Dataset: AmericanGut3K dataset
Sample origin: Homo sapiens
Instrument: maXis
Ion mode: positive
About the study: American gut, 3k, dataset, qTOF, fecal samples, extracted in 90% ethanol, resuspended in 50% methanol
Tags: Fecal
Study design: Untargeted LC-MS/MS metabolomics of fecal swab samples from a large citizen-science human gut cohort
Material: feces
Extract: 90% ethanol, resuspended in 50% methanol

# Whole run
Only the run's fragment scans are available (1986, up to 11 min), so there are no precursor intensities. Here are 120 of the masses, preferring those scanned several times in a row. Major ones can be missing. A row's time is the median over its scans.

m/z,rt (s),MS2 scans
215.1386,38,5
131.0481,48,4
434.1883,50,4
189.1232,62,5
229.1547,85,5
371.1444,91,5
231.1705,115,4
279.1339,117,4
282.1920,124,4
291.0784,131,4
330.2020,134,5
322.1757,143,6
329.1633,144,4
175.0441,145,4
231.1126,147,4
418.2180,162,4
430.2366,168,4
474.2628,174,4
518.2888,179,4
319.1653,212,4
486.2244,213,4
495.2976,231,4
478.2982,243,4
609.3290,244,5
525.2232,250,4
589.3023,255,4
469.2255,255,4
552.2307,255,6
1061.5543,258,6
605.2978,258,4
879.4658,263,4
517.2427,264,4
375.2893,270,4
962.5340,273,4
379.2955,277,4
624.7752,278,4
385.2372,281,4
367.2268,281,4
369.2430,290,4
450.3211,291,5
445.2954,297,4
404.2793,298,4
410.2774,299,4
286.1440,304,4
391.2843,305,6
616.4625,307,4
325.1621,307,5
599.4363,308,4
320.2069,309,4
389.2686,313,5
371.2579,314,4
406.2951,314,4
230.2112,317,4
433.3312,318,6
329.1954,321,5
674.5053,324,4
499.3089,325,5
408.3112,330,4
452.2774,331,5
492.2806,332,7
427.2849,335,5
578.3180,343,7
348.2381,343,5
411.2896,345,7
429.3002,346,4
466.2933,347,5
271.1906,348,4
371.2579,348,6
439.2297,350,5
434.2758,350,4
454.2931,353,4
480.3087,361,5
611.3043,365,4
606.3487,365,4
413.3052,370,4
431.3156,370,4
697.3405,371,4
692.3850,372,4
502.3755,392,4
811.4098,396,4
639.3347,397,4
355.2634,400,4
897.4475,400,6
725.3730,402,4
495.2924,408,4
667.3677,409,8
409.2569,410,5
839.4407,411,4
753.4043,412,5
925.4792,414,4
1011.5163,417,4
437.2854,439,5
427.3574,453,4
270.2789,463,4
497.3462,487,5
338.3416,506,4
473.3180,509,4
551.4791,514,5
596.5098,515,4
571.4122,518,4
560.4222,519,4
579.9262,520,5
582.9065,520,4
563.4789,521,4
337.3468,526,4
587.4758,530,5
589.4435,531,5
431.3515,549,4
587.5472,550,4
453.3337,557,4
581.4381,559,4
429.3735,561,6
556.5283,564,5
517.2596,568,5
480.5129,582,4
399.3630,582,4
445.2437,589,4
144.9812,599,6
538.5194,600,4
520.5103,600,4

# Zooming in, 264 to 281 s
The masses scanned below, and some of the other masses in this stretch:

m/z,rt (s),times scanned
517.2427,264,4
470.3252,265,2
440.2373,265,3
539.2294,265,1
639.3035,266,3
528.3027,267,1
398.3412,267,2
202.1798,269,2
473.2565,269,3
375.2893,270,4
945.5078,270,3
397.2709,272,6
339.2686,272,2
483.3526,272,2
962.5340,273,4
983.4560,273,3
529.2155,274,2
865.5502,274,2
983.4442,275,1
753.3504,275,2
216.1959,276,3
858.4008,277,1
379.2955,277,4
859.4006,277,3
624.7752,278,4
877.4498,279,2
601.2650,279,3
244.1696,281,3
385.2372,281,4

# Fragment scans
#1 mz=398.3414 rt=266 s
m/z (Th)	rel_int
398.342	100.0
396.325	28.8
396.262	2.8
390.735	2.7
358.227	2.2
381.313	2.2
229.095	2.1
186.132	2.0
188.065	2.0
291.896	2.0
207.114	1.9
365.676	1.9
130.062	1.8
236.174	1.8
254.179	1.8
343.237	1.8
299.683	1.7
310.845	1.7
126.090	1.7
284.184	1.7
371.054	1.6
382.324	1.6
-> Ion formula probably C27H44NO+.

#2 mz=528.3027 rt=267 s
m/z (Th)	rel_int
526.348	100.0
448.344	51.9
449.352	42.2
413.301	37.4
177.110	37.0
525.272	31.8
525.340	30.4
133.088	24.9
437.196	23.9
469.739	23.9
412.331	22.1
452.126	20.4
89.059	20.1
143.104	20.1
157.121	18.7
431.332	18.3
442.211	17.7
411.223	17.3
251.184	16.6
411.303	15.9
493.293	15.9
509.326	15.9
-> Losses from the precursor: SO3 to 448.344. Fragments with one fitting formula: 89.059 C4H9O2+. Possible markers: 89.059 (polyethylene glycol unit).

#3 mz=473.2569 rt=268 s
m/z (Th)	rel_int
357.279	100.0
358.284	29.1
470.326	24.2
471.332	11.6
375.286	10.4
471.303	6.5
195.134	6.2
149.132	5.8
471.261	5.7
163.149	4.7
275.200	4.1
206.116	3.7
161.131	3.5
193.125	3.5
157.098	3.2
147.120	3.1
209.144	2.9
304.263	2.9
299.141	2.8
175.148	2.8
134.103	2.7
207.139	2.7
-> Composition C24H41O7S+; not identified further. This scan alone may not settle the call. Some main peaks are unassigned, so the spectrum may be mixed.

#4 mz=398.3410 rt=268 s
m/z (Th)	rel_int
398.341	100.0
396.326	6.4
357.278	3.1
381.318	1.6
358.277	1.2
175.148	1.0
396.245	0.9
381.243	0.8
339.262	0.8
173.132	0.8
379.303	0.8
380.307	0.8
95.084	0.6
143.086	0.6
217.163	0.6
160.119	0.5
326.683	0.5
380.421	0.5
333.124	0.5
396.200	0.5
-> Composition C27H44NO+; not identified further.

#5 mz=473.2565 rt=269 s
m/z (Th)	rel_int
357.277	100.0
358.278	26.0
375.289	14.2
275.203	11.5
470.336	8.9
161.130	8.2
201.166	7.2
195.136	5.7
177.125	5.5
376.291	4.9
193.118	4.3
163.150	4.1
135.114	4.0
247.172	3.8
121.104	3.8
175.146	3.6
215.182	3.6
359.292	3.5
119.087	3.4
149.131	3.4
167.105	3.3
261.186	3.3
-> Composition C24H41O7S+; not identified further. This scan alone may not settle the call. Some main peaks are unassigned, so the spectrum may be mixed.

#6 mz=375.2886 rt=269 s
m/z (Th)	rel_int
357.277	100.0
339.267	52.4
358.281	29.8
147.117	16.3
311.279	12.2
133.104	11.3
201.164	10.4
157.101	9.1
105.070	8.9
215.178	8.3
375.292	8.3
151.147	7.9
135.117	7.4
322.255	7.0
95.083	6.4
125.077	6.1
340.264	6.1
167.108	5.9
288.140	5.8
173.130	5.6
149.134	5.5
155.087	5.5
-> Composition C24H39O3+; not identified further. Likely class: Steroids and steroid derivatives.
Annotated peaks: 375.292: C24H39O3+ precursor | 357.277: C24H37O2+ loss of H2O | 339.267: C24H35O+ loss of 2 H2O | 215.178: C16H23+ | 201.164: C15H21+ | 157.101: C12H13+ | 151.147: C11H19+ | 147.117: C11H15+ | 135.117: C10H15+ | 105.070: C8H9+

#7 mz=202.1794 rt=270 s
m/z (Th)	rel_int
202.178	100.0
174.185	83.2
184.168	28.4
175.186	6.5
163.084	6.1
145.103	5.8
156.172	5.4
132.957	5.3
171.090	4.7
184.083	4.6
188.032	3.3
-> Likely formula C11H23NO2 ([M+H]+, ion C11H24NO2+). This scan alone may not settle the call.
Annotated peaks: 202.178: C11H24NO2+ precursor | 184.168: C11H22NO+ loss of H2O | 174.185: C10H24NO+ loss of CO

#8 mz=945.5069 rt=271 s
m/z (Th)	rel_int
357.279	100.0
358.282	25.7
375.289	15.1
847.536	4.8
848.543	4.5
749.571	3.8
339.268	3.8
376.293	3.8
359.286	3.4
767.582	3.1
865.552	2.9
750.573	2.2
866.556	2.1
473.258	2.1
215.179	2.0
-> Composition C48H81O14S2+; not identified further. Likely class: Steroids and steroid derivatives.
Ranked candidates for C24H40O7S [2M+H]+: Ursodeoxycholic acid 3-sulfate, CC(CCC(=O)O)C1CCC2C3C(O)CC4CC(OS(=O)(=O)O)CCC4(C)C3CCC12C (0.13) | CC(CCC(=O)O)C1CCC2C3CCC4CC(OS(=O)(=O)O)CCC4(C)C3CC(O)C12C (0.12) | deoxycholic acid 12-sulfate, CC(CCC(=O)O)C1CCC2C3CCC4CC(O)CCC4(C)C3CC(OS(=O)(=O)O)C12C (0.06) | Chenodeoxycholic acid sulfate, CC(CCC(=O)O)C1CCC2C3C(OS(=O)(=O)O)CC4CC(O)CCC4(C)C3CCC12C (0.04) | other (0.65)
Annotated peaks: 847.536: C48H79O10S+ loss of H2O4S | 375.289: C24H39O3+

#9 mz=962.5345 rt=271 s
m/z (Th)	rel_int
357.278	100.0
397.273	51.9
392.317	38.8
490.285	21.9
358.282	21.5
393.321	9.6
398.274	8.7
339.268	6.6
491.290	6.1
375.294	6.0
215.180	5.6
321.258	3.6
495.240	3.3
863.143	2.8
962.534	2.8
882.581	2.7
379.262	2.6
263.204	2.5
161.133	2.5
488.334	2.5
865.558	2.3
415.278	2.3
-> Ion formula probably C48H84NO14S2+. This ion alone may not settle the call.
Annotated peaks: 962.534: C48H84NO14S2+ precursor | 397.273: C26H37O3+ | 375.294: C21H43O3S+ | 357.278: C24H37O2+ | 339.268: C24H35O+

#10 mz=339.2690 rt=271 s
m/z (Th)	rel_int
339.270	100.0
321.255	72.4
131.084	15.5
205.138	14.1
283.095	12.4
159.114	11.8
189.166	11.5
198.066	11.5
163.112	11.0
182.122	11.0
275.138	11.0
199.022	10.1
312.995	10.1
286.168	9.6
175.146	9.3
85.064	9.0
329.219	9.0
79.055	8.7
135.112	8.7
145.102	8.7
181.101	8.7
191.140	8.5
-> Candidate ion formulas, none certain: C24H35O+ 0.69. Under C24H35O+: fragment formulas: 321.255 C24H33+, 181.101 C14H13+, 163.112 C11H15O+, 85.064 C5H9O+.

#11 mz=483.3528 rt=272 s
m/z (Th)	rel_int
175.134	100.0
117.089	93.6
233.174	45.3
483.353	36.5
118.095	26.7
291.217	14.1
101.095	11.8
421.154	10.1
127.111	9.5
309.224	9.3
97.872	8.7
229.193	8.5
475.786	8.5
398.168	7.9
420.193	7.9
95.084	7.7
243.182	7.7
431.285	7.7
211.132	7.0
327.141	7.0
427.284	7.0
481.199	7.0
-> Ion formula probably C24H51O9+. This scan alone may not settle the call.

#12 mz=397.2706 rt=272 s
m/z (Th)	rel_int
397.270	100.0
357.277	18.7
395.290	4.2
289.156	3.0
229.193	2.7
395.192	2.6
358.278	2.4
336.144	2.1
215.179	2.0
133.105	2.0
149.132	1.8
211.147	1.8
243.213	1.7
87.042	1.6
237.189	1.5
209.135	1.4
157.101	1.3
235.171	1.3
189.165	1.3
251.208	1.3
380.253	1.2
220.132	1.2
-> Ion formula probably C24H38NaO3+. Likely class: Steroids and steroid derivatives.
Annotated peaks: 397.270: C24H38NaO3+ precursor | 215.179: C16H23+ | 157.101: C12H13+ | 149.132: C11H17+

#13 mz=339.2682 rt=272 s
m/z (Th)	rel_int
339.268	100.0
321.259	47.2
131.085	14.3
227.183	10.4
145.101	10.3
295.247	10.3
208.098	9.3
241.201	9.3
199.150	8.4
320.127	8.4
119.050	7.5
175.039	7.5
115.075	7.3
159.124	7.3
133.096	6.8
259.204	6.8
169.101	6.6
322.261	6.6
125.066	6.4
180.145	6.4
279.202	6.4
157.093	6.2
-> Ion formula probably C24H35O+.

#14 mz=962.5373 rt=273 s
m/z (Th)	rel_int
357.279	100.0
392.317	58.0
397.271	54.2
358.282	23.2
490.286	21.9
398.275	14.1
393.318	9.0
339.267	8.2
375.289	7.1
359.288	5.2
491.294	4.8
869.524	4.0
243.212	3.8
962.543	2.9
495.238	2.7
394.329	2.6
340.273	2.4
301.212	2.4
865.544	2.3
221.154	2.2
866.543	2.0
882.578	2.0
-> Ion formula probably C48H84NO14S2+. This ion alone may not settle the call.
Annotated peaks: 869.524: C47H81O10S2+ loss of CH3NO4 | 490.286: C20H44NO12+ | 397.271: C26H37O3+ | 375.289: C24H39O3+ | 357.279: C24H37O2+ | 339.267: C24H35O+

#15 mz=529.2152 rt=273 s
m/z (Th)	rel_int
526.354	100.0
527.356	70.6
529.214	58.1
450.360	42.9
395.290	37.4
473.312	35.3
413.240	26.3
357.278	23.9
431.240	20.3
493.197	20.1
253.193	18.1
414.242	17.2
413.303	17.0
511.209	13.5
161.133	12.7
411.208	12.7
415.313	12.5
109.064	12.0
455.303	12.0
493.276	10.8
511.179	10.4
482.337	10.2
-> Losses from the precursor: H3PO4 to 431.240. Fragments with one fitting formula: 161.133 C12H17+.

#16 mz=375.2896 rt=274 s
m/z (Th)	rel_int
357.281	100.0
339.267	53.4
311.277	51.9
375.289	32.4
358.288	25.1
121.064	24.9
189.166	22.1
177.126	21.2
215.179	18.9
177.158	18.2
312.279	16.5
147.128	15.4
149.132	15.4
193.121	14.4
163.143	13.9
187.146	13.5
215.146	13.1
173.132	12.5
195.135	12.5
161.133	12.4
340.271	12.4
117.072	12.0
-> Composition C24H39O3+; not identified further.

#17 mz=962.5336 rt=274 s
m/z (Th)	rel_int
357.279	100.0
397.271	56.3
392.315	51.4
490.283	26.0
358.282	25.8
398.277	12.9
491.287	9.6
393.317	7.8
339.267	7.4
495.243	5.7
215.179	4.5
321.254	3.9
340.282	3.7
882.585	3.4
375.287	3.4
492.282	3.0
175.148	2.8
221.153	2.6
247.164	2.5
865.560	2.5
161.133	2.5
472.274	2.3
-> Ion formula probably C48H84NO14S2+. This ion alone may not settle the call.
Annotated peaks: 397.271: C26H37O3+ | 392.315: C24H42NO3+ | 357.279: C24H37O2+ | 339.267: C24H35O+ | 215.179: C16H23+

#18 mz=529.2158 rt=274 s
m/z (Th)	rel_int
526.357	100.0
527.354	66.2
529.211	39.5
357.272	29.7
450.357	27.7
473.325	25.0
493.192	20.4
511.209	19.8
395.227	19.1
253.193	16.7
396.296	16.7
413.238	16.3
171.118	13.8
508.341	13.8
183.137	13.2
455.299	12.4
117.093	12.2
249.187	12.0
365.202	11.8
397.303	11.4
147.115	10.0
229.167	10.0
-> Losses from the precursor: 2 H2O to 493.192.

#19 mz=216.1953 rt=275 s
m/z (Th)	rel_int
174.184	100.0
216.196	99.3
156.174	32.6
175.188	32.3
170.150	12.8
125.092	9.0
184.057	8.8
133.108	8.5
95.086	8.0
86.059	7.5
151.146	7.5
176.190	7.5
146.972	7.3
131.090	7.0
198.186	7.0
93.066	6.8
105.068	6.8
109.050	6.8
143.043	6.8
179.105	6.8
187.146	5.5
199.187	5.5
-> Likely formula C12H25NO2 ([M+H]+, ion C12H26NO2+).
Ranked candidates for C12H25NO2 [M+H]+: CC(=O)NCCCCCCCCCCO (in silico) (0.13) | other (0.87)
Annotated peaks: 216.196: C12H26NO2+ precursor | 198.186: C12H24NO+ loss of H2O | 174.184: C10H24NO+ loss of C2H2O | 156.174: C10H22N+ loss of C2H4O2 | 95.086: C7H11+ | 86.059: C4H8NO+

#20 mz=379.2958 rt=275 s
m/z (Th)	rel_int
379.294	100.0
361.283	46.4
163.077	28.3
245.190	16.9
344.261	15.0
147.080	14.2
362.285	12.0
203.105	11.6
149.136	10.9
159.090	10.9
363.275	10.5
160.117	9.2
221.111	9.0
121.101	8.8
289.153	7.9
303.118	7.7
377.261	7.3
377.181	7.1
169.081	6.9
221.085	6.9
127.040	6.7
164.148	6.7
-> Ion formula probably C22H39N2O3+.

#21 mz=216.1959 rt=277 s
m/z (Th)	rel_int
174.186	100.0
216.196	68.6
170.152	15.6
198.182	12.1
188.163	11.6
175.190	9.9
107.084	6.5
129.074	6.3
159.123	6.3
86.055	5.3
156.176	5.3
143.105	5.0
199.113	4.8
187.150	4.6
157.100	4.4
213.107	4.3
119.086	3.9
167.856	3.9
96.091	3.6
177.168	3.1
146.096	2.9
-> Likely formula C12H25NO2 ([M+H]+, ion C12H26NO2+). This scan alone may not settle the call.
Ranked candidates for C12H25NO2 [M+H]+: CC(=O)NCCCCCCCCCCO (in silico) (0.09) | CCCCCCCCN(CCO)C(C)=O (in silico) (0.05) | other (0.86)
Annotated peaks: 216.196: C12H26NO2+ precursor | 188.163: C10H22NO2+ loss of C2H4 | 174.186: C10H24NO+ loss of C2H2O

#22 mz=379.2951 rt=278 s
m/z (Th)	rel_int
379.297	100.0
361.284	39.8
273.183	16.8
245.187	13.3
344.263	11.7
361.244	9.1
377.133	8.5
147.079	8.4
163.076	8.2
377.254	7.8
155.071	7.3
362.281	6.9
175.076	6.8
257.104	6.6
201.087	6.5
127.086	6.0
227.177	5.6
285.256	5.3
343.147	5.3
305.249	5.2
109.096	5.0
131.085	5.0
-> Ion formula probably C22H39N2O3+.

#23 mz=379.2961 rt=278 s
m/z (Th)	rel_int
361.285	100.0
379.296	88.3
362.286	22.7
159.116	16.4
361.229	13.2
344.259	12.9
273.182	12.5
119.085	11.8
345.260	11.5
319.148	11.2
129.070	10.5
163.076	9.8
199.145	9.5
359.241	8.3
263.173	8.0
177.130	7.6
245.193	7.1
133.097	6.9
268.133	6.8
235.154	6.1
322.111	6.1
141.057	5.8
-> Ion formula probably C22H39N2O3+. This scan alone may not settle the call.
Annotated peaks: 379.296: C22H39N2O3+ precursor | 361.285: C22H37N2O2+ loss of H2O | 344.259: C22H34NO2+ loss of H2O + NH3 | 199.145: C10H19N2O2+ | 159.116: C12H15+ | 133.097: C5H13N2O2+ | 129.070: C10H9+ | 119.085: C9H11+

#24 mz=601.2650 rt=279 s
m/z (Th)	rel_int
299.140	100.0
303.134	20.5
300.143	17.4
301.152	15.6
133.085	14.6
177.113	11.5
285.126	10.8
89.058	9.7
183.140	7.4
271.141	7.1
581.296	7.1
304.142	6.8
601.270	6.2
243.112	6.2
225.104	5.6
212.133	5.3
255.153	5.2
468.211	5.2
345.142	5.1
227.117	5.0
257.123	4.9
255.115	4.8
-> Ion formula probably C33H37N4O7+. Likely class: Tetrapyrroles and derivatives.
Ranked candidates for C33H36N4O7 [M+H]+: C=CC1=C(C)C(=Cc2[nH]c(CC3=C(CCC(=O)O)C4(C)OC5(C=C4N3)NC(=O)C(C)=C5C=C)c(CCC(=O)O)c2C)NC1=O (0.05) | C=CC1=C(C)C(=Cc2[nH]c(Cc3[nH]c(C=C4NC(=O)C(C)=C4C=C)c(C)c3CCC(=O)O)c(CCC(=O)O)c2C)N(O)C1=O (0.04) | C=CC1=C(C)C(=Cc2[nH]c(Cc3[nH]c(C=C4NC(=O)C(C)=C4C=C)c(C)c3CCC(=O)O)c(CCC(=O)O)c2C)[NH+]([O-])C1=O (0.04) | other (0.87)
Annotated peaks: 601.270: C33H37N4O7+ precursor | 468.211: C25H30N3O6+ | 345.142: C18H21N2O5+ | 303.134: C16H19N2O4+ | 301.152: C17H21N2O3+ | 299.140: C17H19N2O3+ | 257.123: C10H17N4O4+ | 255.153: C9H23N2O6+ | 255.115: C20H15+ | 243.112: C14H15N2O2+ | 227.117: C14H15N2O+

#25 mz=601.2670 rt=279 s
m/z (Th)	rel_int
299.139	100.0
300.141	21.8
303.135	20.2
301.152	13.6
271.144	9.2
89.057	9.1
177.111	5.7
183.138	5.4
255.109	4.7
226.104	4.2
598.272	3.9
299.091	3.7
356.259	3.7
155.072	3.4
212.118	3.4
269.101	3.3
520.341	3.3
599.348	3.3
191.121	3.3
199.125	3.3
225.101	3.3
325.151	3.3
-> Ion formula probably C33H37N4O7+. This scan alone may not settle the call.
Annotated peaks: 303.135: C16H19N2O4+ | 301.152: C17H21N2O3+ | 299.139: C17H19N2O3+ | 271.144: C16H19N2O2+ | 255.109: C10H15N4O4+ | 183.138: C11H19O2+

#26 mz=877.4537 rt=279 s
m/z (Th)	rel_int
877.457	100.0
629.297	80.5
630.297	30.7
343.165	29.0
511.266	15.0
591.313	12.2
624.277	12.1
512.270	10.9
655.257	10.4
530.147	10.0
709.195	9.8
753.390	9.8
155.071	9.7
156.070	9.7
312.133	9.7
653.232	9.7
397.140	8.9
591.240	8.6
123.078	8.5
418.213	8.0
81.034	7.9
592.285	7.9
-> Fragments with one fitting formula: 155.071 C8H11O3+, 81.034 C5H5O+.

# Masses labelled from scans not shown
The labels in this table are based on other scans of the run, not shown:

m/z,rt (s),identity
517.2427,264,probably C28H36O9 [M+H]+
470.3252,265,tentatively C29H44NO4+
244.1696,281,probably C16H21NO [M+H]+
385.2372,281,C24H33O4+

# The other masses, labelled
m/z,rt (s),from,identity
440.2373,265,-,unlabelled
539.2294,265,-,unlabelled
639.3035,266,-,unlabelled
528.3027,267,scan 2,unlabelled
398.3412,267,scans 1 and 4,tentatively C27H44NO+
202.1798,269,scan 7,probably C11H23NO2 [M+H]+
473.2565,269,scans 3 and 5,probably C24H41O7S+ (the spectrum may be mixed)
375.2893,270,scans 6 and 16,C24H39O3+
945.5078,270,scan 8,C48H81O14S2+
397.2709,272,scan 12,tentatively C24H38NaO3+
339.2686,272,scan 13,tentatively C24H35O+
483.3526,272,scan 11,tentatively C24H51O9+
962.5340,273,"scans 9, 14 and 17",tentatively C48H84NO14S2+
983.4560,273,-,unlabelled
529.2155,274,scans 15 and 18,unlabelled
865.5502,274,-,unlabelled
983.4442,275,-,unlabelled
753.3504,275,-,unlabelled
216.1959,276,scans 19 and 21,probably C12H25NO2 [M+H]+
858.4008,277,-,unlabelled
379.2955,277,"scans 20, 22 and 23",tentatively C22H39N2O3+
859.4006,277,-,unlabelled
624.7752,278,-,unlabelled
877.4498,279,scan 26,unlabelled
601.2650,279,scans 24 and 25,tentatively C33H37N4O7+